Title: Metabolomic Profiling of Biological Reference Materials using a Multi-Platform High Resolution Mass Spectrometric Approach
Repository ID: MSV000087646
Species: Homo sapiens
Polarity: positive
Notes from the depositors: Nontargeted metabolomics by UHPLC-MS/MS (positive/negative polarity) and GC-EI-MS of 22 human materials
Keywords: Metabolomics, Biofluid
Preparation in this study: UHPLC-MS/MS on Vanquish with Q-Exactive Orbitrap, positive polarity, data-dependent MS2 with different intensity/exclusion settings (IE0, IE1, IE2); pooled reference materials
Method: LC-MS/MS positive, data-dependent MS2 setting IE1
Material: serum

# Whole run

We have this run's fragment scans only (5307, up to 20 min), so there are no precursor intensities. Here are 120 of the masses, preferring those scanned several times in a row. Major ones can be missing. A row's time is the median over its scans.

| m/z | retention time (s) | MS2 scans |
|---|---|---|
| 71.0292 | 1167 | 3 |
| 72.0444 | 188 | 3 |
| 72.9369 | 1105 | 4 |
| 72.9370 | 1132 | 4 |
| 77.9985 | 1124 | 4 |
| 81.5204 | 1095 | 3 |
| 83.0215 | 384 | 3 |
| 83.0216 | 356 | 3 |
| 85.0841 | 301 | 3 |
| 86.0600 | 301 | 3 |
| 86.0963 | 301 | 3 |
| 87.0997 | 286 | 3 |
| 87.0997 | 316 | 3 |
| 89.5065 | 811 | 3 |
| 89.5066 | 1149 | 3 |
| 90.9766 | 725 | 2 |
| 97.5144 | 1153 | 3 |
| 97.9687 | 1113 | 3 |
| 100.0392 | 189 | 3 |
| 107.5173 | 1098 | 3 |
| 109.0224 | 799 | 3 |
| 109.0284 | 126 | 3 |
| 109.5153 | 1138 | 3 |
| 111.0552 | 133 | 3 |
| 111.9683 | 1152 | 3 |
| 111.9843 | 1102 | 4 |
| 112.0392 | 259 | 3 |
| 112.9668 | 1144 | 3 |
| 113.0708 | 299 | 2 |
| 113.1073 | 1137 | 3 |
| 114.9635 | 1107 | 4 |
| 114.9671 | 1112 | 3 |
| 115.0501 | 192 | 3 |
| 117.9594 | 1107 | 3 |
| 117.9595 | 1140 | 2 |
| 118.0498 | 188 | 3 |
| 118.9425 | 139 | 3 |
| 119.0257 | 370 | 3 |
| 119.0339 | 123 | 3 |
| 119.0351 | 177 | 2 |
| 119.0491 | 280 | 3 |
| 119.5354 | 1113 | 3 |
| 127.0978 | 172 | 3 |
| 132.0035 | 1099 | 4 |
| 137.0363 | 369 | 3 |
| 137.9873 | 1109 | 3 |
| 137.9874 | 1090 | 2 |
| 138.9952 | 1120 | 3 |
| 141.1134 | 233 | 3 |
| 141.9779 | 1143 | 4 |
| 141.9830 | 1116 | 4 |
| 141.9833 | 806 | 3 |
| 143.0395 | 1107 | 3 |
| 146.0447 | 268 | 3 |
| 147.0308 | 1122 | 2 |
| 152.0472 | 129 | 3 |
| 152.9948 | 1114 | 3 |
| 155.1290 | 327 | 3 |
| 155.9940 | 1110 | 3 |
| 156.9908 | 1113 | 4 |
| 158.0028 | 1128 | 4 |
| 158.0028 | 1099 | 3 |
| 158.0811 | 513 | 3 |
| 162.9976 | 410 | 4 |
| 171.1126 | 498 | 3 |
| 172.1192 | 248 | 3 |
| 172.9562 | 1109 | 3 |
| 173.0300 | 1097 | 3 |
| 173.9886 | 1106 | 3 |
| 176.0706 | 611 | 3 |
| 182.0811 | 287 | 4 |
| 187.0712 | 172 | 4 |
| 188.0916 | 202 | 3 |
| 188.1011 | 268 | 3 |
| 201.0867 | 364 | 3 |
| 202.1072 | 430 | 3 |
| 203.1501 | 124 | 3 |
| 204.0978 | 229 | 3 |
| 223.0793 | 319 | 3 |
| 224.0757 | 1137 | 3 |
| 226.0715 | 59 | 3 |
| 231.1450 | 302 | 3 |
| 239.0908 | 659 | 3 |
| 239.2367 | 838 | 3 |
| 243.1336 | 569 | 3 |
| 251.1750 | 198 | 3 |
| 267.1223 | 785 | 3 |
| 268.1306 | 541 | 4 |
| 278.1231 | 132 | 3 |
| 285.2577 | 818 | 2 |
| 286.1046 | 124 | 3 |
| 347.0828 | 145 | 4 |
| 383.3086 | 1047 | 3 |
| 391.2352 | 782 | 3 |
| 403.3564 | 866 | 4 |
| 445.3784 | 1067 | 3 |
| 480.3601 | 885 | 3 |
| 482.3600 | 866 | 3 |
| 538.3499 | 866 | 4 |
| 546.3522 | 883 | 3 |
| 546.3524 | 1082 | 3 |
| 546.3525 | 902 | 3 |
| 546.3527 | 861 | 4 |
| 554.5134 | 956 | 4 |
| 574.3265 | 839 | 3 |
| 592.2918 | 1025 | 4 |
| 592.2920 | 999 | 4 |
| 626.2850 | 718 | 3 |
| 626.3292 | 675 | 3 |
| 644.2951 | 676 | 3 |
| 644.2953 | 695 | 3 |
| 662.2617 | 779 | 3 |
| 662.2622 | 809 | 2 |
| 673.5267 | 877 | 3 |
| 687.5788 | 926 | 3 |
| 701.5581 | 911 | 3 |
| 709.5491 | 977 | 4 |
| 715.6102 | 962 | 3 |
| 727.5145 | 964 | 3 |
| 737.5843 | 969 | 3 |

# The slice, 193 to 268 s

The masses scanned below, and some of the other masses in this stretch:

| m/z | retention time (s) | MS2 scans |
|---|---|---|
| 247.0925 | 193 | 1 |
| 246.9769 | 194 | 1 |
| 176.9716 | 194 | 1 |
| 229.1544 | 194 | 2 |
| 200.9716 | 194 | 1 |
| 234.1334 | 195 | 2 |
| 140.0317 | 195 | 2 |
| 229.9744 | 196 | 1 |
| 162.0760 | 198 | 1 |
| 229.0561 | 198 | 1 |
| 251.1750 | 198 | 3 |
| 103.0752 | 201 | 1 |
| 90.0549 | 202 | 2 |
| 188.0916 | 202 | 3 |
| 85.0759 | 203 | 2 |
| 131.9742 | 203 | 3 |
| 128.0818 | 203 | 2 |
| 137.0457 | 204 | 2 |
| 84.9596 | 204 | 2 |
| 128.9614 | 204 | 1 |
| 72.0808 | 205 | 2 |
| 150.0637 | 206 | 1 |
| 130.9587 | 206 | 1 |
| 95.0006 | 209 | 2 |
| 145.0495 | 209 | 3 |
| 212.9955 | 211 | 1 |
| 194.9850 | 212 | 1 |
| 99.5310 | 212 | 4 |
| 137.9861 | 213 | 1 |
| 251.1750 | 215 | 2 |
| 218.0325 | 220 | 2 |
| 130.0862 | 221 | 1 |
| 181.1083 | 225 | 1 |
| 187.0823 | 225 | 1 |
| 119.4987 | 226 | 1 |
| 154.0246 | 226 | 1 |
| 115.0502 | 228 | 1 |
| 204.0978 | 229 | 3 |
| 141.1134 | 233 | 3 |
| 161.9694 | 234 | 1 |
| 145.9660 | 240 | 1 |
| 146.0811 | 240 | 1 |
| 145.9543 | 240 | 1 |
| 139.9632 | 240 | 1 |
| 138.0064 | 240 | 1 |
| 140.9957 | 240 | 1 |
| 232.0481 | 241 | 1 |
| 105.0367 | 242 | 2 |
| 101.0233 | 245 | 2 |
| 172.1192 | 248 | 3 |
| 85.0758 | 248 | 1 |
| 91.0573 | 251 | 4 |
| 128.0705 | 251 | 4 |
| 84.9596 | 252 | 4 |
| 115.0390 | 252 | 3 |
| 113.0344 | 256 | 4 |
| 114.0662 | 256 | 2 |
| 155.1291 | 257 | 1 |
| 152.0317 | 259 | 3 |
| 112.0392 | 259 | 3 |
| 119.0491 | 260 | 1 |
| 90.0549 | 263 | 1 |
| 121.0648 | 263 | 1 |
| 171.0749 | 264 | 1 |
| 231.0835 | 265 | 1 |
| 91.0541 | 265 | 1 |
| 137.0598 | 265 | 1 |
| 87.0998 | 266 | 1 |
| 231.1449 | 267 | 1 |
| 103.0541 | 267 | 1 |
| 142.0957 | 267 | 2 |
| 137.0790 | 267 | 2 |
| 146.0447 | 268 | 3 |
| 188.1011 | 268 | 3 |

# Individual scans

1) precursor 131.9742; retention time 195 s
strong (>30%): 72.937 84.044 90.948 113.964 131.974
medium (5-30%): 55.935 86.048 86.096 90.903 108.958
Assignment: Probably not a sample metabolite as such: iron adduct ion, FeC2H6NO2+. Estimated probability 0.97.

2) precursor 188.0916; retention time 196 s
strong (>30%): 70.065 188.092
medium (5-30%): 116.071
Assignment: Likely formula C8H13NO4 ([M+H]+, ion C8H14NO4+). Estimated probability 0.89. Class: Carboxylic acids and derivatives.
Peaks: m/z 188.092 C8H14NO4+ (precursor); m/z 116.071 C5H10NO2+ (loss of C3H4O2); m/z 70.065 C4H8N+

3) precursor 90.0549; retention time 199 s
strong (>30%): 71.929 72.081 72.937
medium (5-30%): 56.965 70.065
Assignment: Tentative composition C3H8NO2+. Much of the strong signal is not assigned to this ion.

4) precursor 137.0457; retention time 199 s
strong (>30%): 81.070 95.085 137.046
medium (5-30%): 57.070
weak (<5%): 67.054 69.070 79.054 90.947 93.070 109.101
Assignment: Likely formula C5H4N4O ([M+H]+, ion C5H5N4O+).

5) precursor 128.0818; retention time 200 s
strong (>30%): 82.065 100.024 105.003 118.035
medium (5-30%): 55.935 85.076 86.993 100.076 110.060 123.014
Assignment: Tentative composition C5H10N3O+.

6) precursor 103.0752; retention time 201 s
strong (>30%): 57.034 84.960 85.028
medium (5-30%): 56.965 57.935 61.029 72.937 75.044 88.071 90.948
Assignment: Likely formula C5H10O2 ([M+H]+, ion C5H11O2+). Much of the strong signal is not assigned to this ion.

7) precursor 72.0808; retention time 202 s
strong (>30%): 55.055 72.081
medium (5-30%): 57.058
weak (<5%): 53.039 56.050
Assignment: Likely formula C4H9N ([M+H]+, ion C4H10N+). Estimated probability 0.92.
Peaks: m/z 72.081 C4H10N+ (precursor); m/z 56.050 C3H6N+ (loss of CH4); m/z 55.055 C4H7+ (loss of NH3)
Chance of each structure: Pyrrolidine, C1CCNC1 as [M+H]+ (0.19); 1-amino-2-methylpropan-2-ol, CC(C)(O)CN as [M+H-H2O]+ (0.05); not listed (0.76)

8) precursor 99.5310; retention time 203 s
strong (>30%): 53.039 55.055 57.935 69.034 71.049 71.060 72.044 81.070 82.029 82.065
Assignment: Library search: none. Formula: undetermined.

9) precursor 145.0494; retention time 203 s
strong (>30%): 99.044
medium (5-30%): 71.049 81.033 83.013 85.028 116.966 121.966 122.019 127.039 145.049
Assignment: Composition C6H9O4+; not identified further. Estimated probability 1.00.
Peaks: m/z 145.049 C6H9O4+ (precursor); m/z 127.039 C6H7O3+ (loss of H2O); m/z 99.044 C5H7O2+ (loss of CH2O2); m/z 85.028 C4H5O2+ (loss of C2H4O2); m/z 83.013 C4H3O2+ (loss of C2H6O2); m/z 81.033 C5H5O+ (loss of CH2O2 + H2O); m/z 71.049 C4H7O+ (loss of C2H2O3)

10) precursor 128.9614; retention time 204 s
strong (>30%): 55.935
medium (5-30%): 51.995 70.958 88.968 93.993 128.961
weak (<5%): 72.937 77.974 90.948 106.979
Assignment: Reads as inorganic or metal-containing ion. Estimated probability 0.80.

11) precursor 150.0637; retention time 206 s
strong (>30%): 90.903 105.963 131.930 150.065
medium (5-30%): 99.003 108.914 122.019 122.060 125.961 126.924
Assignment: Tentative composition C5H9N3NaO+. This ion alone may not settle the call.

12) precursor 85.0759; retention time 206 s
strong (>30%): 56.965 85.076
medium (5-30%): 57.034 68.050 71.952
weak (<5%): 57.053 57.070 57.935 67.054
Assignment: Tentative composition C4H9N2+.

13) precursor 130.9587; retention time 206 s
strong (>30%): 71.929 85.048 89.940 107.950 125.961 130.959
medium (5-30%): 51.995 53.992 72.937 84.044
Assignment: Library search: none. Formula: undetermined.

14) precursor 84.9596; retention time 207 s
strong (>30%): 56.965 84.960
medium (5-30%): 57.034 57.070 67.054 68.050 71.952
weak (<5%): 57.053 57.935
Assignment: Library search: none. Formula: undetermined. Losses from the precursor: CO to 56.965.

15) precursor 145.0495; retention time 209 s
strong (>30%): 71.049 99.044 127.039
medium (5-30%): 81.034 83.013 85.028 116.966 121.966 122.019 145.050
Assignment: Composition C6H9O4+; not identified further. Estimated probability 1.00.
Peaks: m/z 145.050 C6H9O4+ (precursor); m/z 127.039 C6H7O3+ (loss of H2O); m/z 99.044 C5H7O2+ (loss of CH2O2); m/z 85.028 C4H5O2+ (loss of C2H4O2); m/z 83.013 C4H3O2+ (loss of C2H6O2); m/z 81.034 C5H5O+ (loss of CH2O2 + H2O); m/z 71.049 C4H7O+ (loss of C2H2O3)

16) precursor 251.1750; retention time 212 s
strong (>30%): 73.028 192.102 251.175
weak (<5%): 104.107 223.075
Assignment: Tentative composition C14H23N2O2+. Estimated probability 0.88.
Peaks: m/z 251.175 C14H23N2O2+ (precursor); m/z 192.102 C11H14NO2+ (loss of C3H9N); m/z 73.028 C3H5O2+
Chance of each structure for C14H23N2O2 [M]+: 2-[(2S)-2-amino-3-phenylpropanoyl]oxyethyl-trimethylazanium, C[N+](C)(C)CCOC(=O)C(N)Cc1ccccc1 (0.34); not listed (0.66)

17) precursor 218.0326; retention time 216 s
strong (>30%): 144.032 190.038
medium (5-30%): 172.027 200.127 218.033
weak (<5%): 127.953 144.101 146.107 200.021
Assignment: Likely formula C7H8ClN3O3 ([M+H]+, ion C7H9ClN3O3+). Estimated probability 0.98.
Peaks: m/z 218.033 C7H9ClN3O3+ (precursor); m/z 200.021 C7H7ClN3O2+ (loss of H2O); m/z 190.038 C6H9ClN3O2+ (loss of CO); m/z 172.027 C6H7ClN3O+ (loss of CH2O2); m/z 144.032 C5H7ClN3+ (loss of C2H2O3)

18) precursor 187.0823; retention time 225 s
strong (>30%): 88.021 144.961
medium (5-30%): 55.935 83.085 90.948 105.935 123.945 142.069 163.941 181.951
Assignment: Tentative composition C6H11N4O3+. This ion alone may not settle the call. Much of the strong signal is not assigned to this ion.

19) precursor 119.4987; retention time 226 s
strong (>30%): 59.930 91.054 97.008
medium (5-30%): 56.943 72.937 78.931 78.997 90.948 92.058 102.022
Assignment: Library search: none. Formula: undetermined.

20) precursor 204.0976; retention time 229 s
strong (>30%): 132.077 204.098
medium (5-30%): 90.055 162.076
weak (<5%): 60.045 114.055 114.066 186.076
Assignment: Likely formula C7H13N3O4 ([M+H]+, ion C7H14N3O4+). Estimated probability 0.94.
Peaks: m/z 204.098 C7H14N3O4+ (precursor); m/z 162.076 C6H12NO4+ (loss of CH2N2); m/z 132.077 C4H10N3O2+ (loss of C3H4O2); m/z 114.066 C4H8N3O+ (loss of C3H6O3); m/z 114.055 C5H8NO2+ (loss of C2H6N2O2); m/z 90.055 C3H8NO2+
Chance of each structure for C7H13N3O4 [M+H]+: 2-[2-[carbamimidoyl(methyl)amino]acetyl]oxypropanoic acid, CC(OC(=O)CN(C)C(=N)N)C(=O)O (0.45); [2-[carbamimidoyl(methyl)amino]acetyl] 2-hydroxypropanoate, CC(O)C(=O)OC(=O)CN(C)C(=N)N (0.04); not listed (0.51)

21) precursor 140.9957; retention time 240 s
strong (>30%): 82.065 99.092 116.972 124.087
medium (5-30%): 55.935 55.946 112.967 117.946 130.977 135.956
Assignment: Reads as inorganic or metal-containing ion. A better scan would help confirm this. Estimated probability 0.78.

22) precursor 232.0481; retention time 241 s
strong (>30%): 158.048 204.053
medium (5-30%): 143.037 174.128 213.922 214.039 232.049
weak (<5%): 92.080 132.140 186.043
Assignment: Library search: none. Candidate ion formulas, none certain: C8H11ClN3O3+, score 0.47; C7H11N3O4P+, score 0.27. Losses from the precursor: CO to 204.053, C2H2O3 to 158.048.

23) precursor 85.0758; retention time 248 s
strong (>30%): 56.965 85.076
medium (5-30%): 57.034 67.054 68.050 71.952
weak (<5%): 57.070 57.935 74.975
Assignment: Tentative composition C4H9N2+.

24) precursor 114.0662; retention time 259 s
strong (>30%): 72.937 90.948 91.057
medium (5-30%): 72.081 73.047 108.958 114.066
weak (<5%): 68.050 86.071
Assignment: Composition C4H8N3O+; not identified further. A better scan would help confirm this. Much of the strong signal is not assigned to this ion.

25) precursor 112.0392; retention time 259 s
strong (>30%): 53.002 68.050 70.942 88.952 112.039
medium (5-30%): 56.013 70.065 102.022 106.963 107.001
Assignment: Likely formula C5H5NO2 ([M+H]+, ion C5H6NO2+).

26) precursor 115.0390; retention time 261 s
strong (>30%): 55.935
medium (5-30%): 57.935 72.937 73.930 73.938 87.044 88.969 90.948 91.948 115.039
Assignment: Composition C5H7O3+; not identified further. A better scan would help confirm this. Much of the strong signal is not assigned to this ion.

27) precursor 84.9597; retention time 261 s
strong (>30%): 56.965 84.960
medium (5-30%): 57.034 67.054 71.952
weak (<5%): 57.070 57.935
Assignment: Reads as inorganic or metal-containing ion. Estimated probability 0.80.

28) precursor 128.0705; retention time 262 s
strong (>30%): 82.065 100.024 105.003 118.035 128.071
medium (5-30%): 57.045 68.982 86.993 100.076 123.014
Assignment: Tentative composition C6H10NO2+.

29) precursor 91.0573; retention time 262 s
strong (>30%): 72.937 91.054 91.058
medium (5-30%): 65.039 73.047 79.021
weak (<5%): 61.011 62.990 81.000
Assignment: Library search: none. Formula: undetermined. Losses from the precursor: H2O to 73.047.

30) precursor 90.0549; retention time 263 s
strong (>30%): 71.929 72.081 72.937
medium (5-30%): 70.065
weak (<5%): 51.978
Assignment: Tentative composition C3H8NO2+. Much of the strong signal is not assigned to this ion.

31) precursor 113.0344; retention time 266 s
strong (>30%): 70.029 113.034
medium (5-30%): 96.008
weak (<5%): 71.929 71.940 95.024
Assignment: Likely Uracil, O=c1cc[nH]c(=O)[nH]1 (C4H4N2O2, [M+H]+). Estimated probability 0.79. Class: Diazines.
Peaks: m/z 113.034 C4H5N2O2+ (precursor); m/z 96.008 C4H2NO2+ (loss of NH3); m/z 95.024 C4H3N2O+ (loss of H2O); m/z 70.029 C3H4NO+ (loss of HNCO)
Chance of each structure for C4H4N2O2 [M+H]+: Uracil, O=c1cc[nH]c(=O)[nH]1 (0.79); not listed (0.21)

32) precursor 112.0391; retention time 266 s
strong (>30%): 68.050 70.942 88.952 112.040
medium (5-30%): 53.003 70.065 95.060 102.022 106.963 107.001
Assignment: Likely formula C5H5NO2 ([M+H]+, ion C5H6NO2+). Much of the strong signal is not assigned to this ion.

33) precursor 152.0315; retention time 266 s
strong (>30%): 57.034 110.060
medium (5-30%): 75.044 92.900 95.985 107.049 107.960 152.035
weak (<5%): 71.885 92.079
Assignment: Composition C5H7NNaO3+; not identified further. This ion alone may not settle the call.

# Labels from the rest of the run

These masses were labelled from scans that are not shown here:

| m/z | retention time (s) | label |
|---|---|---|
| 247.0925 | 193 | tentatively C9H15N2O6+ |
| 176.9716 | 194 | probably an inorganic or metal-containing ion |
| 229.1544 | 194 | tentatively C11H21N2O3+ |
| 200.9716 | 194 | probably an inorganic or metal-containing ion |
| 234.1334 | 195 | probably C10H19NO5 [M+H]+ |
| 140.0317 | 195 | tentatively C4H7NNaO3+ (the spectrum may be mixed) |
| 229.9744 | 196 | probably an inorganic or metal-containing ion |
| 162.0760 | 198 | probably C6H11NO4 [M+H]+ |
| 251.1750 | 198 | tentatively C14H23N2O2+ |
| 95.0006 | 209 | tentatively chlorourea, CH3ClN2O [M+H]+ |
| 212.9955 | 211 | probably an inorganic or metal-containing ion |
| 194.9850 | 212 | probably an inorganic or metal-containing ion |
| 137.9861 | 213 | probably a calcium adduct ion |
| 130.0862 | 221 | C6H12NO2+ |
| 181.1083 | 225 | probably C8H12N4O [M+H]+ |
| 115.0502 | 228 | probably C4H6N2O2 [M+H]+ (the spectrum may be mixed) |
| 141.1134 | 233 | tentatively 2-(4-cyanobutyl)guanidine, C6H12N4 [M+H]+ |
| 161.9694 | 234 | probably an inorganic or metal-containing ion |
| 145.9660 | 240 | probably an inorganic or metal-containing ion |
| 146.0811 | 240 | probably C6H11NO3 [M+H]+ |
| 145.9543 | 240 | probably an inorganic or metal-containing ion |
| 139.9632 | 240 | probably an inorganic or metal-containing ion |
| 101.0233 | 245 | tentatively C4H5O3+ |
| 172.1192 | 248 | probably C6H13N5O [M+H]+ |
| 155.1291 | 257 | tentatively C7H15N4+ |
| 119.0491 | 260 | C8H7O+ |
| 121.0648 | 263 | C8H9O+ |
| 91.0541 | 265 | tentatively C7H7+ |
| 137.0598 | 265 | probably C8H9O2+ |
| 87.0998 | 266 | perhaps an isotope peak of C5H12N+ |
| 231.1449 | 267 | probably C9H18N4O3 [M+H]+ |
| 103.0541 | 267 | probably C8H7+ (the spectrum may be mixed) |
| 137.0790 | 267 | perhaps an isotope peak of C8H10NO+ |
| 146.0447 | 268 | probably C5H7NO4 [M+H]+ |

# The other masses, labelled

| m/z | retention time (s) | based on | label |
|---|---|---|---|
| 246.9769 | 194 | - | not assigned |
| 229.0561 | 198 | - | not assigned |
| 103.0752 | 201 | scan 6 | probably C5H10O2 [M+H]+ (the spectrum may be mixed) |
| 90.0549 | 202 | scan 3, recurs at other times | tentatively C3H8NO2+ (the spectrum may be mixed) (perhaps background, or a peak's tail) |
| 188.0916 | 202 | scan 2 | probably C8H13NO4 [M+H]+ |
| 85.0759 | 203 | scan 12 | tentatively C4H9N2+ |
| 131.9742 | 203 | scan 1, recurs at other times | probably an iron adduct ion (perhaps background, or a peak's tail) |
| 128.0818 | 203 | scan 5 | tentatively C5H10N3O+ |
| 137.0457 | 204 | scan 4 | probably C5H4N4O [M+H]+ |
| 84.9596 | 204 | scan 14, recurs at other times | not assigned (perhaps background, or a peak's tail) |
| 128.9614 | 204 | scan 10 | probably an inorganic or metal-containing ion |
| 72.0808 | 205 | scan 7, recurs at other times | probably C4H9N [M+H]+ (perhaps background, or a peak's tail) |
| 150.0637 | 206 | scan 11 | tentatively C5H9N3NaO+ |
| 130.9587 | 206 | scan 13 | not assigned |
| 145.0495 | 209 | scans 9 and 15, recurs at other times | C6H9O4+ (perhaps background, or a peak's tail) |
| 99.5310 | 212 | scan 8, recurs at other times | not assigned (perhaps background, or a peak's tail) |
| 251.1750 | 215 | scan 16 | tentatively C14H23N2O2+ |
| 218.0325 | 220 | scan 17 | probably C7H8ClN3O3 [M+H]+ |
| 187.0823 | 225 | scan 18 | tentatively C6H11N4O3+ (the spectrum may be mixed) |
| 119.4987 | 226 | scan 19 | not assigned |
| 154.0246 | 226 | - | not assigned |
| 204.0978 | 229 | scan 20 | probably C7H13N3O4 [M+H]+ |
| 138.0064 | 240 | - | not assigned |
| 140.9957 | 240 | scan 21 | probably an inorganic or metal-containing ion |
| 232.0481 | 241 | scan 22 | not assigned |
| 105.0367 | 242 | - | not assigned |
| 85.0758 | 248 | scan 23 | tentatively C4H9N2+ |
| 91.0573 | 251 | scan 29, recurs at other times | not assigned (perhaps background, or a peak's tail) |
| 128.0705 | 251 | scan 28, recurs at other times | tentatively C6H10NO2+ (perhaps background, or a peak's tail) |
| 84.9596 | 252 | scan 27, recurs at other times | probably an inorganic or metal-containing ion (perhaps background, or a peak's tail) |
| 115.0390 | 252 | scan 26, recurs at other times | probably C5H7O3+ (the spectrum may be mixed) (perhaps background, or a peak's tail) |
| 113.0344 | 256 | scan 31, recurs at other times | likely Uracil, C4H4N2O2 [M+H]+ (perhaps background, or a peak's tail) |
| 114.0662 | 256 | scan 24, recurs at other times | probably C4H8N3O+ (the spectrum may be mixed) (perhaps background, or a peak's tail) |
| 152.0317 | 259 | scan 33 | probably C5H7NNaO3+ |
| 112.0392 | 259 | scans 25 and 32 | probably C5H5NO2 [M+H]+ |
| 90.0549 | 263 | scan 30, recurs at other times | tentatively C3H8NO2+ (the spectrum may be mixed) (perhaps background, or a peak's tail) |
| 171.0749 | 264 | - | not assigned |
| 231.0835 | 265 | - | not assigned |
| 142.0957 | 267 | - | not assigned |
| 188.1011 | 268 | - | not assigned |